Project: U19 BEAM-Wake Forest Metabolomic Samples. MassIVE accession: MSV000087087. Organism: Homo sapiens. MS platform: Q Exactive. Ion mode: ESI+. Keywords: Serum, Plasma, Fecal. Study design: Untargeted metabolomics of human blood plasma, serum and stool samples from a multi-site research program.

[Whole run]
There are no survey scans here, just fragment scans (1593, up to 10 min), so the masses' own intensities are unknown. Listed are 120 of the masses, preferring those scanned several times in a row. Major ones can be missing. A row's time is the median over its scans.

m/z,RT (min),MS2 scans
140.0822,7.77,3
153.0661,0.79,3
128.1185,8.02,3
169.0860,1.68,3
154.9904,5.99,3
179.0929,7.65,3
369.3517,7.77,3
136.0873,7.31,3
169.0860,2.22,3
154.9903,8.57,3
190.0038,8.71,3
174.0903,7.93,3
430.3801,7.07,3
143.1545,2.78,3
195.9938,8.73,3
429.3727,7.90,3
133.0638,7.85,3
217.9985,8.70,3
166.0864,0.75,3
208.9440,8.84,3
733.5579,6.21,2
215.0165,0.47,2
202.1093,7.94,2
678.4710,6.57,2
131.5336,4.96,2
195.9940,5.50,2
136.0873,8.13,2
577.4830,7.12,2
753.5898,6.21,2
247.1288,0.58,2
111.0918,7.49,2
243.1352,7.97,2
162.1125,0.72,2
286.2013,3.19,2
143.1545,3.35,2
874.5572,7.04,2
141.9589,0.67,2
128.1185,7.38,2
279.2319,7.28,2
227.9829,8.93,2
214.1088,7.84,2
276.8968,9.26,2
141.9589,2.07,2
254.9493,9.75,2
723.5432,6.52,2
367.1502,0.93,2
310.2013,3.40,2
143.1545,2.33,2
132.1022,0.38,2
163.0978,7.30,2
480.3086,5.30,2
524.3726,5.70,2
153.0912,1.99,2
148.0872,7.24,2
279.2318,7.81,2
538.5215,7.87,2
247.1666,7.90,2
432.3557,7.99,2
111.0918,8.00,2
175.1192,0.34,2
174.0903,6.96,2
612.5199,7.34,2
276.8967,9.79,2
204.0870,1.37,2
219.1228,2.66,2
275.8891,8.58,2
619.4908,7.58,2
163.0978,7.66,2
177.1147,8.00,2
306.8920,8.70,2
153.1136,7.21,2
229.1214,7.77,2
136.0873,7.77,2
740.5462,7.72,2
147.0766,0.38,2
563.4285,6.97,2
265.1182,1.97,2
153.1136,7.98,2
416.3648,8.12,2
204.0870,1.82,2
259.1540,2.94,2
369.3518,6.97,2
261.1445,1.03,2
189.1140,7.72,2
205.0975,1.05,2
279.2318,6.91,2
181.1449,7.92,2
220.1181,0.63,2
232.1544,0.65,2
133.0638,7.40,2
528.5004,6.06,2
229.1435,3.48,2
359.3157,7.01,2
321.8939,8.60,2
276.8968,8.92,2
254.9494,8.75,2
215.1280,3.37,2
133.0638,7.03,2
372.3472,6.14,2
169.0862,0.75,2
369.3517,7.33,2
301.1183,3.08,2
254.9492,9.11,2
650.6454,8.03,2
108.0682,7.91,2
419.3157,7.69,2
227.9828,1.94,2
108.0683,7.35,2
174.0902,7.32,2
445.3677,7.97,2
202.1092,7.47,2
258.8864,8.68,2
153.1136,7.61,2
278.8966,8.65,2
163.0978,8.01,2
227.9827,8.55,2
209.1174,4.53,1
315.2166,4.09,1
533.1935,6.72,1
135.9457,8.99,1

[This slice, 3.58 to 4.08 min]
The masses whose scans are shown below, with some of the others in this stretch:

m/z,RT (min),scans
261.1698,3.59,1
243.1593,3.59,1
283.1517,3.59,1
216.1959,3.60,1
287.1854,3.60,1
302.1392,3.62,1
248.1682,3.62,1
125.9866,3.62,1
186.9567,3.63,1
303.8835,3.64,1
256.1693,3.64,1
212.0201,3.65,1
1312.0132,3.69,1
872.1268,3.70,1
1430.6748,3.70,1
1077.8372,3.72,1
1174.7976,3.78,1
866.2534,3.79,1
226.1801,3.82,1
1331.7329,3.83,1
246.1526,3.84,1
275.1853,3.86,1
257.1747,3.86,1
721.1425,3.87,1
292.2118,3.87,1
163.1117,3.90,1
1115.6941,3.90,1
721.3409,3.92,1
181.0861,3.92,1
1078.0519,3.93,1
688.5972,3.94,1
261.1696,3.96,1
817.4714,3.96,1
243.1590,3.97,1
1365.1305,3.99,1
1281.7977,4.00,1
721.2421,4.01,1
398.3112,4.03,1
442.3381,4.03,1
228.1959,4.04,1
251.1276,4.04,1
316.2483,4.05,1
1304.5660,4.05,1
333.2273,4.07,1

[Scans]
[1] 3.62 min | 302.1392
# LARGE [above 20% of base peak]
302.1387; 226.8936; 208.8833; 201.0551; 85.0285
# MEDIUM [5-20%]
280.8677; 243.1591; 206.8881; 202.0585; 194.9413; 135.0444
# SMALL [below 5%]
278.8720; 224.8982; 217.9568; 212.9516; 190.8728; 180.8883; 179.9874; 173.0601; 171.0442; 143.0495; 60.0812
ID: Composition C17H20NO4+; not identified further. Likely class: Benzodioxoles.
Peak formulas, by exact mass:
- m/z 85.0285 C4H5O2+
- m/z 135.0444 C8H7O2+
- m/z 143.0495 C10H7O+
- m/z 201.0551 C12H9O3+
- m/z 302.1387 precursor

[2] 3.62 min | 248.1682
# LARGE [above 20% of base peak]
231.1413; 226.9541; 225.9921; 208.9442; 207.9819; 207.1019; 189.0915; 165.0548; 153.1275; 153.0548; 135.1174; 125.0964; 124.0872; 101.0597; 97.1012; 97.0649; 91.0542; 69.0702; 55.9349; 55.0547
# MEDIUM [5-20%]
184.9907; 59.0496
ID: Composition C12H26NO2S+; not identified further. This scan alone may not settle the call.

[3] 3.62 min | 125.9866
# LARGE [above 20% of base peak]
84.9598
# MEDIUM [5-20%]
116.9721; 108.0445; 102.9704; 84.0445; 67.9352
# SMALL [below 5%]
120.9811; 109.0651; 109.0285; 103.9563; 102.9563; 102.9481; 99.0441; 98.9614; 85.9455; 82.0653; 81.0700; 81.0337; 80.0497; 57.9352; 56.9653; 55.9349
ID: Likely calcium adduct ion: CaC3H4NO2+.

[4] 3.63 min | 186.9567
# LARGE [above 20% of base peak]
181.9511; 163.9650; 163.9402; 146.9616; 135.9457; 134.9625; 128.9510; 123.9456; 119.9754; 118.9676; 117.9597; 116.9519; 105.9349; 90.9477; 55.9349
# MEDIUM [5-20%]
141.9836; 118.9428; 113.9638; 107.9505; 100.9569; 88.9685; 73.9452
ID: Likely inorganic or metal-containing ion.

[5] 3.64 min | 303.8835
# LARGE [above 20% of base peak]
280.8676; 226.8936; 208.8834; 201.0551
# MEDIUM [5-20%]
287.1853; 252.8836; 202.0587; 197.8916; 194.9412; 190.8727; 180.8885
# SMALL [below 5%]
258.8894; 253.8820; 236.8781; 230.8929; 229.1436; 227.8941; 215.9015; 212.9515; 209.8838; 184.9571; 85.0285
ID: Likely inorganic or metal-containing ion.

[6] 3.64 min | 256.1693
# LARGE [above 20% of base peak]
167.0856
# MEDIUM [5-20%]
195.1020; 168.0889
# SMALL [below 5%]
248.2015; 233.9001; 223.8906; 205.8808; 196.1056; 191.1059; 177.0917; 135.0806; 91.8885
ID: Composition C17H22NO+; not identified further. Likely class: Benzene and substituted derivatives.
Peak formulas, by exact mass:
- m/z 167.0856 C13H11+

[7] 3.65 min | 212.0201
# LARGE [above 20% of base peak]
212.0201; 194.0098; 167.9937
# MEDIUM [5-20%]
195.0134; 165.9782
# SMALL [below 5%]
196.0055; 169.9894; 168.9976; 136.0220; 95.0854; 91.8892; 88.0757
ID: [M+H]+ of C9H9NOS2, probably 2-(1,3-benzothiazol-2-ylsulfanyl)ethanol, OCCSc1nc2ccccc2s1. Likely class: Benzothiazoles.
Ranked candidates for C9H9NOS2 [M+H]+:
- 2-(1,3-benzothiazol-2-ylsulfanyl)ethanol, OCCSc1nc2ccccc2s1 0.79
- something else 0.21
Peak formulas, by exact mass:
- m/z 165.9782 C7H4NS2+
- m/z 167.9937 C7H6NS2+
- m/z 194.0098 C9H8NS2+
- m/z 212.0201 precursor

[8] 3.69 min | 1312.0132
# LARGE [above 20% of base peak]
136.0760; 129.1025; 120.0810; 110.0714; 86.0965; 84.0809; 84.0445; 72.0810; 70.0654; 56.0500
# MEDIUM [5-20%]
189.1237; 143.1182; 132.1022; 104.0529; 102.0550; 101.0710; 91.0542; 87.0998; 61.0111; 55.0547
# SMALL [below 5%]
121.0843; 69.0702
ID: By mass alone: 143.1182 C7H15N2O+, 136.0760 C8H10NO+, 132.1022 C6H14NO2+, 129.1025 C6H13N2O+, 120.0810 C8H10N+, 110.0714 C5H8N3+, 102.0550 C4H8NO2+, 101.0710 C4H9N2O+, 91.0542 C7H7+, 86.0965 C5H12N+, 84.0809 C5H10N+, 84.0445 C4H6NO+, 72.0810 C4H10N+, 70.0654 C4H8N+, 56.0500 C3H6N+, 55.0547 C4H7+.

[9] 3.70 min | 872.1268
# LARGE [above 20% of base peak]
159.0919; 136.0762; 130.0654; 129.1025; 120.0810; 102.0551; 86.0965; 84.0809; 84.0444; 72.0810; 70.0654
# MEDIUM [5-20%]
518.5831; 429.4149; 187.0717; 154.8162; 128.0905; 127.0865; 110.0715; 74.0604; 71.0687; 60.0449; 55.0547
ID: By mass alone: 159.0919 C10H11N2+, 136.0762 C8H10NO+, 130.0654 C9H8N+, 129.1025 C6H13N2O+, 127.0865 C6H11N2O+, 120.0810 C8H10N+, 110.0715 C5H8N3+, 102.0551 C4H8NO2+, 86.0965 C5H12N+, 84.0809 C5H10N+, 84.0444 C4H6NO+, 74.0604 C3H8NO+, 72.0810 C4H10N+, 70.0654 C4H8N+, 60.0449 C2H6NO+, 55.0547 C4H7+.

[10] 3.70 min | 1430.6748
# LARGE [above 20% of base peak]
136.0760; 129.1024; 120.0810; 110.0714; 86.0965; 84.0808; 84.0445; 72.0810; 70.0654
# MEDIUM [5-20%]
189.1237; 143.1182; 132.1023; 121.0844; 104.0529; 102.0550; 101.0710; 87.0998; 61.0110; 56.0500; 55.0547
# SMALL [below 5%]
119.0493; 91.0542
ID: By mass alone: 143.1182 C7H15N2O+, 136.0760 C8H10NO+, 132.1023 C6H14NO2+, 129.1024 C6H13N2O+, 120.0810 C8H10N+, 110.0714 C5H8N3+, 102.0550 C4H8NO2+, 101.0710 C4H9N2O+, 86.0965 C5H12N+, 84.0808 C5H10N+, 84.0445 C4H6NO+, 72.0810 C4H10N+, 70.0654 C4H8N+, 56.0500 C3H6N+, 55.0547 C4H7+.

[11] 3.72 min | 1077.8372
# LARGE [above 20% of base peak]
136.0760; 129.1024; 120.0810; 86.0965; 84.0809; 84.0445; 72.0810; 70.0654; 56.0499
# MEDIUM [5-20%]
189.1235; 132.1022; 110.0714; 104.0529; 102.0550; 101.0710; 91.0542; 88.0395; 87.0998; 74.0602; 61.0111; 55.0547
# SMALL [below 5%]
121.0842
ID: By mass alone: 136.0760 C8H10NO+, 132.1022 C6H14NO2+, 129.1024 C6H13N2O+, 120.0810 C8H10N+, 110.0714 C5H8N3+, 102.0550 C4H8NO2+, 101.0710 C4H9N2O+, 91.0542 C7H7+, 88.0395 C3H6NO2+, 86.0965 C5H12N+, 84.0809 C5H10N+, 84.0445 C4H6NO+, 74.0602 C3H8NO+, 72.0810 C4H10N+, 70.0654 C4H8N+, 56.0499 C3H6N+, 55.0547 C4H7+.

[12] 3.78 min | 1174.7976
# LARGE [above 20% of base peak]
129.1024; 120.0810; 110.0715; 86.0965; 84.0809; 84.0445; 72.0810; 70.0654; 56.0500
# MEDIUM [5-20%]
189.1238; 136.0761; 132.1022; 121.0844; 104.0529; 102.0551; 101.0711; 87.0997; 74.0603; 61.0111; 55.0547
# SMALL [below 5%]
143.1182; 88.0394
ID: By mass alone: 136.0761 C8H10NO+, 132.1022 C6H14NO2+, 129.1024 C6H13N2O+, 120.0810 C8H10N+, 110.0715 C5H8N3+, 102.0551 C4H8NO2+, 101.0711 C4H9N2O+, 86.0965 C5H12N+, 84.0809 C5H10N+, 84.0445 C4H6NO+, 74.0603 C3H8NO+, 72.0810 C4H10N+, 70.0654 C4H8N+, 56.0500 C3H6N+, 55.0547 C4H7+.

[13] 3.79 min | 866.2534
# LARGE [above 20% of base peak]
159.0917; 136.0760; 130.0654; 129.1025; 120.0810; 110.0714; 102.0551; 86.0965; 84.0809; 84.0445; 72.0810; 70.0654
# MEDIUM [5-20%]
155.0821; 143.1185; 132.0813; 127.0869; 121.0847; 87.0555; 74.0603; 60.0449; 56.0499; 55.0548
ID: By mass alone: 159.0917 C10H11N2+, 155.0821 C7H11N2O2+, 143.1185 C7H15N2O+, 136.0760 C8H10NO+, 132.0813 C9H10N+, 130.0654 C9H8N+, 129.1025 C6H13N2O+, 127.0869 C6H11N2O+, 120.0810 C8H10N+, 110.0714 C5H8N3+, 102.0551 C4H8NO2+, 87.0555 C3H7N2O+, 86.0965 C5H12N+, 84.0809 C5H10N+, 84.0445 C4H6NO+, 74.0603 C3H8NO+, 72.0810 C4H10N+, 70.0654 C4H8N+, 60.0449 C2H6NO+, 56.0499 C3H6N+, 55.0548 C4H7+.

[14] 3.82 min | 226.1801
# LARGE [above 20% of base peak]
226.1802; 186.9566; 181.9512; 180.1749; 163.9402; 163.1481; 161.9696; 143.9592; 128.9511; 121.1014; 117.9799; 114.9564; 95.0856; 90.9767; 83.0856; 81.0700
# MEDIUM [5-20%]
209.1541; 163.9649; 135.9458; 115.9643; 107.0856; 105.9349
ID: Composition C13H24NO2+; not identified further. This scan alone may not settle the call. Much of the strong signal is not assigned to this ion.

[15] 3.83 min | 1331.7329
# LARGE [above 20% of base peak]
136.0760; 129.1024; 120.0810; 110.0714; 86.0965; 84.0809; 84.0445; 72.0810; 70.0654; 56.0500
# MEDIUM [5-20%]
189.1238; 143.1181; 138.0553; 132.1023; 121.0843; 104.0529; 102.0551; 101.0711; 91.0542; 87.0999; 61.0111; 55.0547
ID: By mass alone: 143.1181 C7H15N2O+, 138.0553 C7H8NO2+, 136.0760 C8H10NO+, 132.1023 C6H14NO2+, 129.1024 C6H13N2O+, 120.0810 C8H10N+, 110.0714 C5H8N3+, 102.0551 C4H8NO2+, 101.0711 C4H9N2O+, 91.0542 C7H7+, 86.0965 C5H12N+, 84.0809 C5H10N+, 84.0445 C4H6NO+, 72.0810 C4H10N+, 70.0654 C4H8N+, 56.0500 C3H6N+, 55.0547 C4H7+.

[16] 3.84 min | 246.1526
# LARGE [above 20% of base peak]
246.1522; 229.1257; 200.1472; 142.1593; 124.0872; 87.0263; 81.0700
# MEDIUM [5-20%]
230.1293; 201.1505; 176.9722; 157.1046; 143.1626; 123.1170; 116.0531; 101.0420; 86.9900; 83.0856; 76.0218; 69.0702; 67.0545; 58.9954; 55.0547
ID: [M+H]+ of C12H23NO2S; best candidate, uncertain: 2-octyl-1,3-thiazolidine-4-carboxylic acid, CCCCCCCCC1NC(C(=O)O)CS1. Likely class: Carboxylic acids and derivatives.
Ranked candidates for C12H23NO2S [M+H]+:
- 2-octyl-1,3-thiazolidine-4-carboxylic acid, CCCCCCCCC1NC(C(=O)O)CS1 0.66
- 2-heptyl-2-methyl-1,3-thiazolidine-4-carboxylic acid, CCCCCCCC1(C)NC(C(=O)O)CS1 0.03
- something else 0.31
Peak formulas, by exact mass:
- m/z 55.0547 C4H7+
- m/z 58.9954 C2H3S+
- m/z 67.0545 C5H7+
- m/z 69.0702 C5H9+
- m/z 76.0218 C2H6NS+
- m/z 81.0700 C6H9+
- m/z 83.0856 C6H11+
- m/z 86.9900 C3H3OS+
- m/z 87.0263 C4H7S+
- m/z 101.0420 C5H9S+
- m/z 116.0531 C5H10NS+
- m/z 123.1170 C9H15+
- m/z 142.1593 C9H20N+
- m/z 157.1046 C9H17S+
- m/z 200.1472 C11H22NS+
- m/z 229.1257 C12H21O2S+
- m/z 246.1522 precursor

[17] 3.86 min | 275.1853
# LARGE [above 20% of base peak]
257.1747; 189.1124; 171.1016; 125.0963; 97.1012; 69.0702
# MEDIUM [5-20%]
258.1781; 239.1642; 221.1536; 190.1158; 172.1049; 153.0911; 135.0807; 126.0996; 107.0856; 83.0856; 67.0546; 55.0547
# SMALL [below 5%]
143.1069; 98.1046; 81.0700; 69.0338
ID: C14H27O5+; most likely C14H26O5 as [M+H]+. No structure assigned. Likely class: Hydroxy acids and derivatives.
Peak formulas, by exact mass:
- m/z 55.0547 C4H7+
- m/z 67.0546 C5H7+
- m/z 69.0338 C4H5O+
- m/z 69.0702 C5H9+
- m/z 81.0700 C6H9+
- m/z 83.0856 C6H11+
- m/z 97.1012 C7H13+
- m/z 107.0856 C8H11+
- m/z 125.0963 C8H13O+
- m/z 135.0807 C9H11O+
- m/z 143.1069 C8H15O2+
- m/z 171.1016 C9H15O3+
- m/z 189.1124 C9H17O4+
- m/z 221.1536 C14H21O2+
- m/z 239.1642 C14H23O3+
- m/z 257.1747 C14H25O4+

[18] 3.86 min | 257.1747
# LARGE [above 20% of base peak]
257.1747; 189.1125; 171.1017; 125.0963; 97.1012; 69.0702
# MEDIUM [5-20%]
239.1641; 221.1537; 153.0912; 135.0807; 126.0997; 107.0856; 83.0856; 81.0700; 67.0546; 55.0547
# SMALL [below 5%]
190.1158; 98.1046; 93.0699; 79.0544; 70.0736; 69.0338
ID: Comes out with scan 17, and the two masses fit one molecule, C14H26O5, as [M+H]+ there and [M+H-H2O]+ here. So this ion is probably C14H25O4+.
Peak formulas, by exact mass:
- m/z 55.0547 C4H7+
- m/z 67.0546 C5H7+
- m/z 69.0338 C4H5O+
- m/z 69.0702 C5H9+
- m/z 79.0544 C6H7+
- m/z 81.0700 C6H9+
- m/z 83.0856 C6H11+
- m/z 93.0699 C7H9+
- m/z 97.1012 C7H13+
- m/z 107.0856 C8H11+
- m/z 125.0963 C8H13O+
- m/z 135.0807 C9H11O+
- m/z 153.0912 C9H13O2+
- m/z 171.1017 C9H15O3+
- m/z 189.1125 C9H17O4+
- m/z 221.1537 C14H21O2+
- m/z 239.1641 C14H23O3+
- m/z 257.1747 precursor

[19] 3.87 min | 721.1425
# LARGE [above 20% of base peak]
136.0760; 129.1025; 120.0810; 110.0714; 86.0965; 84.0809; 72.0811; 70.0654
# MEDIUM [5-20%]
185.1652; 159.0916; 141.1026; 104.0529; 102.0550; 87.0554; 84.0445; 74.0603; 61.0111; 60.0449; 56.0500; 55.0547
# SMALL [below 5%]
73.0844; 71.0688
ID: By mass alone: 159.0916 C10H11N2+, 141.1026 C7H13N2O+, 136.0760 C8H10NO+, 129.1025 C6H13N2O+, 120.0810 C8H10N+, 110.0714 C5H8N3+, 102.0550 C4H8NO2+, 87.0554 C3H7N2O+, 86.0965 C5H12N+, 84.0809 C5H10N+, 84.0445 C4H6NO+, 74.0603 C3H8NO+, 72.0811 C4H10N+, 70.0654 C4H8N+, 60.0449 C2H6NO+, 56.0500 C3H6N+, 55.0547 C4H7+.

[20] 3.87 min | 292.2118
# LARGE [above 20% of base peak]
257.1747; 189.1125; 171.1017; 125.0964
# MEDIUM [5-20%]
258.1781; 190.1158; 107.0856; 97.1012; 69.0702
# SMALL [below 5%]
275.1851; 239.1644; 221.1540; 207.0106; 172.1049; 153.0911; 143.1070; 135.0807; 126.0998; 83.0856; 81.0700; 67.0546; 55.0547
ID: Appears at about the same time as scan 17, and together they fit one molecule, C14H26O5, as [M+H]+ there and [M+NH4]+ here. [M+NH4]+ of C14H26O5; best candidate, uncertain: neopentyl glycol azelate, CC(C)(CO)COC(=O)CCCCCCCC(=O)O. Likely class: Hydroxy acids and derivatives.
Ranked candidates for C14H26O5 [M+NH4]+:
- neopentyl glycol azelate, CC(C)(CO)COC(=O)CCCCCCCC(=O)O 0.54
- 9-(5-hydroxypentoxy)-9-oxononanoic acid, O=C(O)CCCCCCCC(=O)OCCCCCO 0.04
- something else 0.42
Peak formulas, by exact mass:
- m/z 69.0702 C5H9+
- m/z 83.0856 C6H11+
- m/z 97.1012 C7H13+
- m/z 107.0856 C8H11+
- m/z 125.0964 C8H13O+
- m/z 189.1125 C9H17O4+
- m/z 257.1747 C14H25O4+
- m/z 275.1851 C14H27O5+

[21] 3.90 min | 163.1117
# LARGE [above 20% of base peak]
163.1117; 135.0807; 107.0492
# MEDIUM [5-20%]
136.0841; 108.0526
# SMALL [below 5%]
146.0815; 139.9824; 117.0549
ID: Composition C11H15O+; not identified further.
Ranked candidates for C11H16O2 [M+H-H2O]+:
- 1-(4-ethoxyphenyl)propan-1-ol, CCOc1ccc(C(O)CC)cc1 0.18
- something else 0.82
Peak formulas, by exact mass:
- m/z 107.0492 C7H7O+
- m/z 135.0807 C9H11O+
- m/z 163.1117 precursor

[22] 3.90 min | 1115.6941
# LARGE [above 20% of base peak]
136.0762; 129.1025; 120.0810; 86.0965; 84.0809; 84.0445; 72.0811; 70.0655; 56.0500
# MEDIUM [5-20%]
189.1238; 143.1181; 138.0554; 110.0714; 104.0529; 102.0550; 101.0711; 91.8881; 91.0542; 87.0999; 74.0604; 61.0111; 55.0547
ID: By mass alone: 143.1181 C7H15N2O+, 138.0554 C7H8NO2+, 136.0762 C8H10NO+, 129.1025 C6H13N2O+, 120.0810 C8H10N+, 110.0714 C5H8N3+, 102.0550 C4H8NO2+, 101.0711 C4H9N2O+, 91.0542 C7H7+, 86.0965 C5H12N+, 84.0809 C5H10N+, 84.0445 C4H6NO+, 74.0604 C3H8NO+, 72.0811 C4H10N+, 70.0655 C4H8N+, 56.0500 C3H6N+, 55.0547 C4H7+.

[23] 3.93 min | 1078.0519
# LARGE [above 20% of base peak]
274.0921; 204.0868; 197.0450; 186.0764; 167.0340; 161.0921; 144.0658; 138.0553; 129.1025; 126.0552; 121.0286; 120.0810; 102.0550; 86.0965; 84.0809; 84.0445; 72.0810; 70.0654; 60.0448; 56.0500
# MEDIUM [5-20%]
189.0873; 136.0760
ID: By mass alone: 161.0921 C6H13N2O3+, 144.0658 C6H10NO3+, 138.0553 C7H8NO2+, 136.0760 C8H10NO+, 129.1025 C6H13N2O+, 126.0552 C6H8NO2+, 120.0810 C8H10N+, 102.0550 C4H8NO2+, 86.0965 C5H12N+, 84.0809 C5H10N+, 84.0445 C4H6NO+, 72.0810 C4H10N+, 70.0654 C4H8N+, 60.0448 C2H6NO+, 56.0500 C3H6N+.

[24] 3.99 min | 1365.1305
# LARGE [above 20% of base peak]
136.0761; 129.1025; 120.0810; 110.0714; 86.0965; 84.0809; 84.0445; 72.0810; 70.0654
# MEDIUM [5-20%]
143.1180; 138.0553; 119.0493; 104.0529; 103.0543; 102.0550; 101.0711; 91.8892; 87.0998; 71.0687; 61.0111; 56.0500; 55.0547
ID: By mass alone: 143.1180 C7H15N2O+, 138.0553 C7H8NO2+, 136.0761 C8H10NO+, 129.1025 C6H13N2O+, 120.0810 C8H10N+, 110.0714 C5H8N3+, 103.0543 C8H7+, 102.0550 C4H8NO2+, 101.0711 C4H9N2O+, 86.0965 C5H12N+, 84.0809 C5H10N+, 84.0445 C4H6NO+, 72.0810 C4H10N+, 70.0654 C4H8N+, 56.0500 C3H6N+, 55.0547 C4H7+.

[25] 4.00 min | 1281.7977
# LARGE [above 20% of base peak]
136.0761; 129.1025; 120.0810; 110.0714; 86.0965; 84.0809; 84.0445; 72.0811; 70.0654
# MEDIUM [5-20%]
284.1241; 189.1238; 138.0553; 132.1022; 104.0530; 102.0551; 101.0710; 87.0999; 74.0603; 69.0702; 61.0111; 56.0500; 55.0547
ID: By mass alone: 138.0553 C7H8NO2+, 136.0761 C8H10NO+, 132.1022 C6H14NO2+, 129.1025 C6H13N2O+, 120.0810 C8H10N+, 110.0714 C5H8N3+, 102.0551 C4H8NO2+, 101.0710 C4H9N2O+, 86.0965 C5H12N+, 84.0809 C5H10N+, 84.0445 C4H6NO+, 74.0603 C3H8NO+, 72.0811 C4H10N+, 70.0654 C4H8N+, 69.0702 C5H9+, 56.0500 C3H6N+, 55.0547 C4H7+.

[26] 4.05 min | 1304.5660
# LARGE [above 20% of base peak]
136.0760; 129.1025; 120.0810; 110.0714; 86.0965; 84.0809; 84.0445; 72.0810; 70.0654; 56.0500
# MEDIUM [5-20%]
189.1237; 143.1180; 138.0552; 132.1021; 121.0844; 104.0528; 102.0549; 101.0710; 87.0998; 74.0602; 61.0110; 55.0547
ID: By mass alone: 143.1180 C7H15N2O+, 138.0552 C7H8NO2+, 136.0760 C8H10NO+, 132.1021 C6H14NO2+, 129.1025 C6H13N2O+, 120.0810 C8H10N+, 110.0714 C5H8N3+, 102.0549 C4H8NO2+, 101.0710 C4H9N2O+, 86.0965 C5H12N+, 84.0809 C5H10N+, 84.0445 C4H6NO+, 74.0602 C3H8NO+, 72.0810 C4H10N+, 70.0654 C4H8N+, 56.0500 C3H6N+, 55.0547 C4H7+.

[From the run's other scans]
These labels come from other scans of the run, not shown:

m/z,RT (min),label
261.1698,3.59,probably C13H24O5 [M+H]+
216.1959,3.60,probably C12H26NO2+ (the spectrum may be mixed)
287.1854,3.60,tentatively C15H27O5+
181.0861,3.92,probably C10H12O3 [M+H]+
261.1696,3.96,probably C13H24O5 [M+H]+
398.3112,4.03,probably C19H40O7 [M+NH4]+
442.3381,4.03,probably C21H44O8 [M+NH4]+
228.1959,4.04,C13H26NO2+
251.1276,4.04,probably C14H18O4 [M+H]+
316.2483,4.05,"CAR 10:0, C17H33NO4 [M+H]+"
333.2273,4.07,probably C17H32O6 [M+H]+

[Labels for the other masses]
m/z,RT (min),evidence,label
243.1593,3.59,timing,probably [M+H-H2O]+ of the molecule that gives 261.1698 (C13H24O5)
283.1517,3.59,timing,probably [M+Na]+ of the molecule that gives 261.1698 (C13H24O5)
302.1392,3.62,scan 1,C17H20NO4+
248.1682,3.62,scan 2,probably C12H26NO2S+
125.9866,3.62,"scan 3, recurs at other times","probably a calcium adduct ion (perhaps background, or a peak's tail)"
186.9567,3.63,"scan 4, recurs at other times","probably an inorganic or metal-containing ion (perhaps background, or a peak's tail)"
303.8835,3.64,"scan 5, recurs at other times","probably an inorganic or metal-containing ion (perhaps background, or a peak's tail)"
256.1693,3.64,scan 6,C17H22NO+
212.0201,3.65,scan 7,"likely 2-(1,3-benzothiazol-2-ylsulfanyl)ethanol, C9H9NOS2 [M+H]+, usually a lab contaminant"
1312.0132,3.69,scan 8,unassigned
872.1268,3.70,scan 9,unassigned
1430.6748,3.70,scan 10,unassigned
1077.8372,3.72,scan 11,unassigned
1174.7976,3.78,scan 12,unassigned
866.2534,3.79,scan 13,unassigned
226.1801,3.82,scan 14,probably C13H24NO2+ (the spectrum may be mixed)
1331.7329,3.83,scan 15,unassigned
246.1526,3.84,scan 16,"tentatively 2-octyl-1,3-thiazolidine-4-carboxylic acid, C12H23NO2S [M+H]+"
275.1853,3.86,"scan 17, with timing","probably [M+H]+ of the molecule that gives 292.2118 (tentatively neopentyl glycol azelate), usually a lab contaminant"
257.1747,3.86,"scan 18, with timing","probably [M+H-H2O]+ of the molecule that gives 292.2118 (tentatively neopentyl glycol azelate), usually a lab contaminant"
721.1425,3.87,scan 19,unassigned
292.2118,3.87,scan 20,"tentatively neopentyl glycol azelate, C14H26O5 [M+NH4]+, usually a lab contaminant"
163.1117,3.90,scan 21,C11H15O+
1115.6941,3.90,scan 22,unassigned
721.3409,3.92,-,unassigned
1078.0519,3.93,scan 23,unassigned
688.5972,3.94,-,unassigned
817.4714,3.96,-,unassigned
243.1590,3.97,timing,probably [M+H-H2O]+ of the molecule that gives 261.1696 (C13H24O5)
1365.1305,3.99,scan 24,unassigned
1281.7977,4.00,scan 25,unassigned
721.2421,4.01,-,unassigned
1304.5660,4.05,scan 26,unassigned

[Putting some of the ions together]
- At 3.59 min, 3 masses probably come from one molecule, C13H24O5: 261.1698 [M+H]+, 283.1517 [M+Na]+ and 243.1593 [M+H-H2O]+.
- At 3.87 min, 3 masses probably come from one molecule, tentatively neopentyl glycol azelate (C14H26O5), usually a lab contaminant: 292.2118 [M+NH4]+, 275.1853 [M+H]+ and 257.1747 [M+H-H2O]+.
- At 3.96 min, 2 masses probably come from one molecule, C13H24O5: 261.1696 [M+H]+ and 243.1590 [M+H-H2O]+.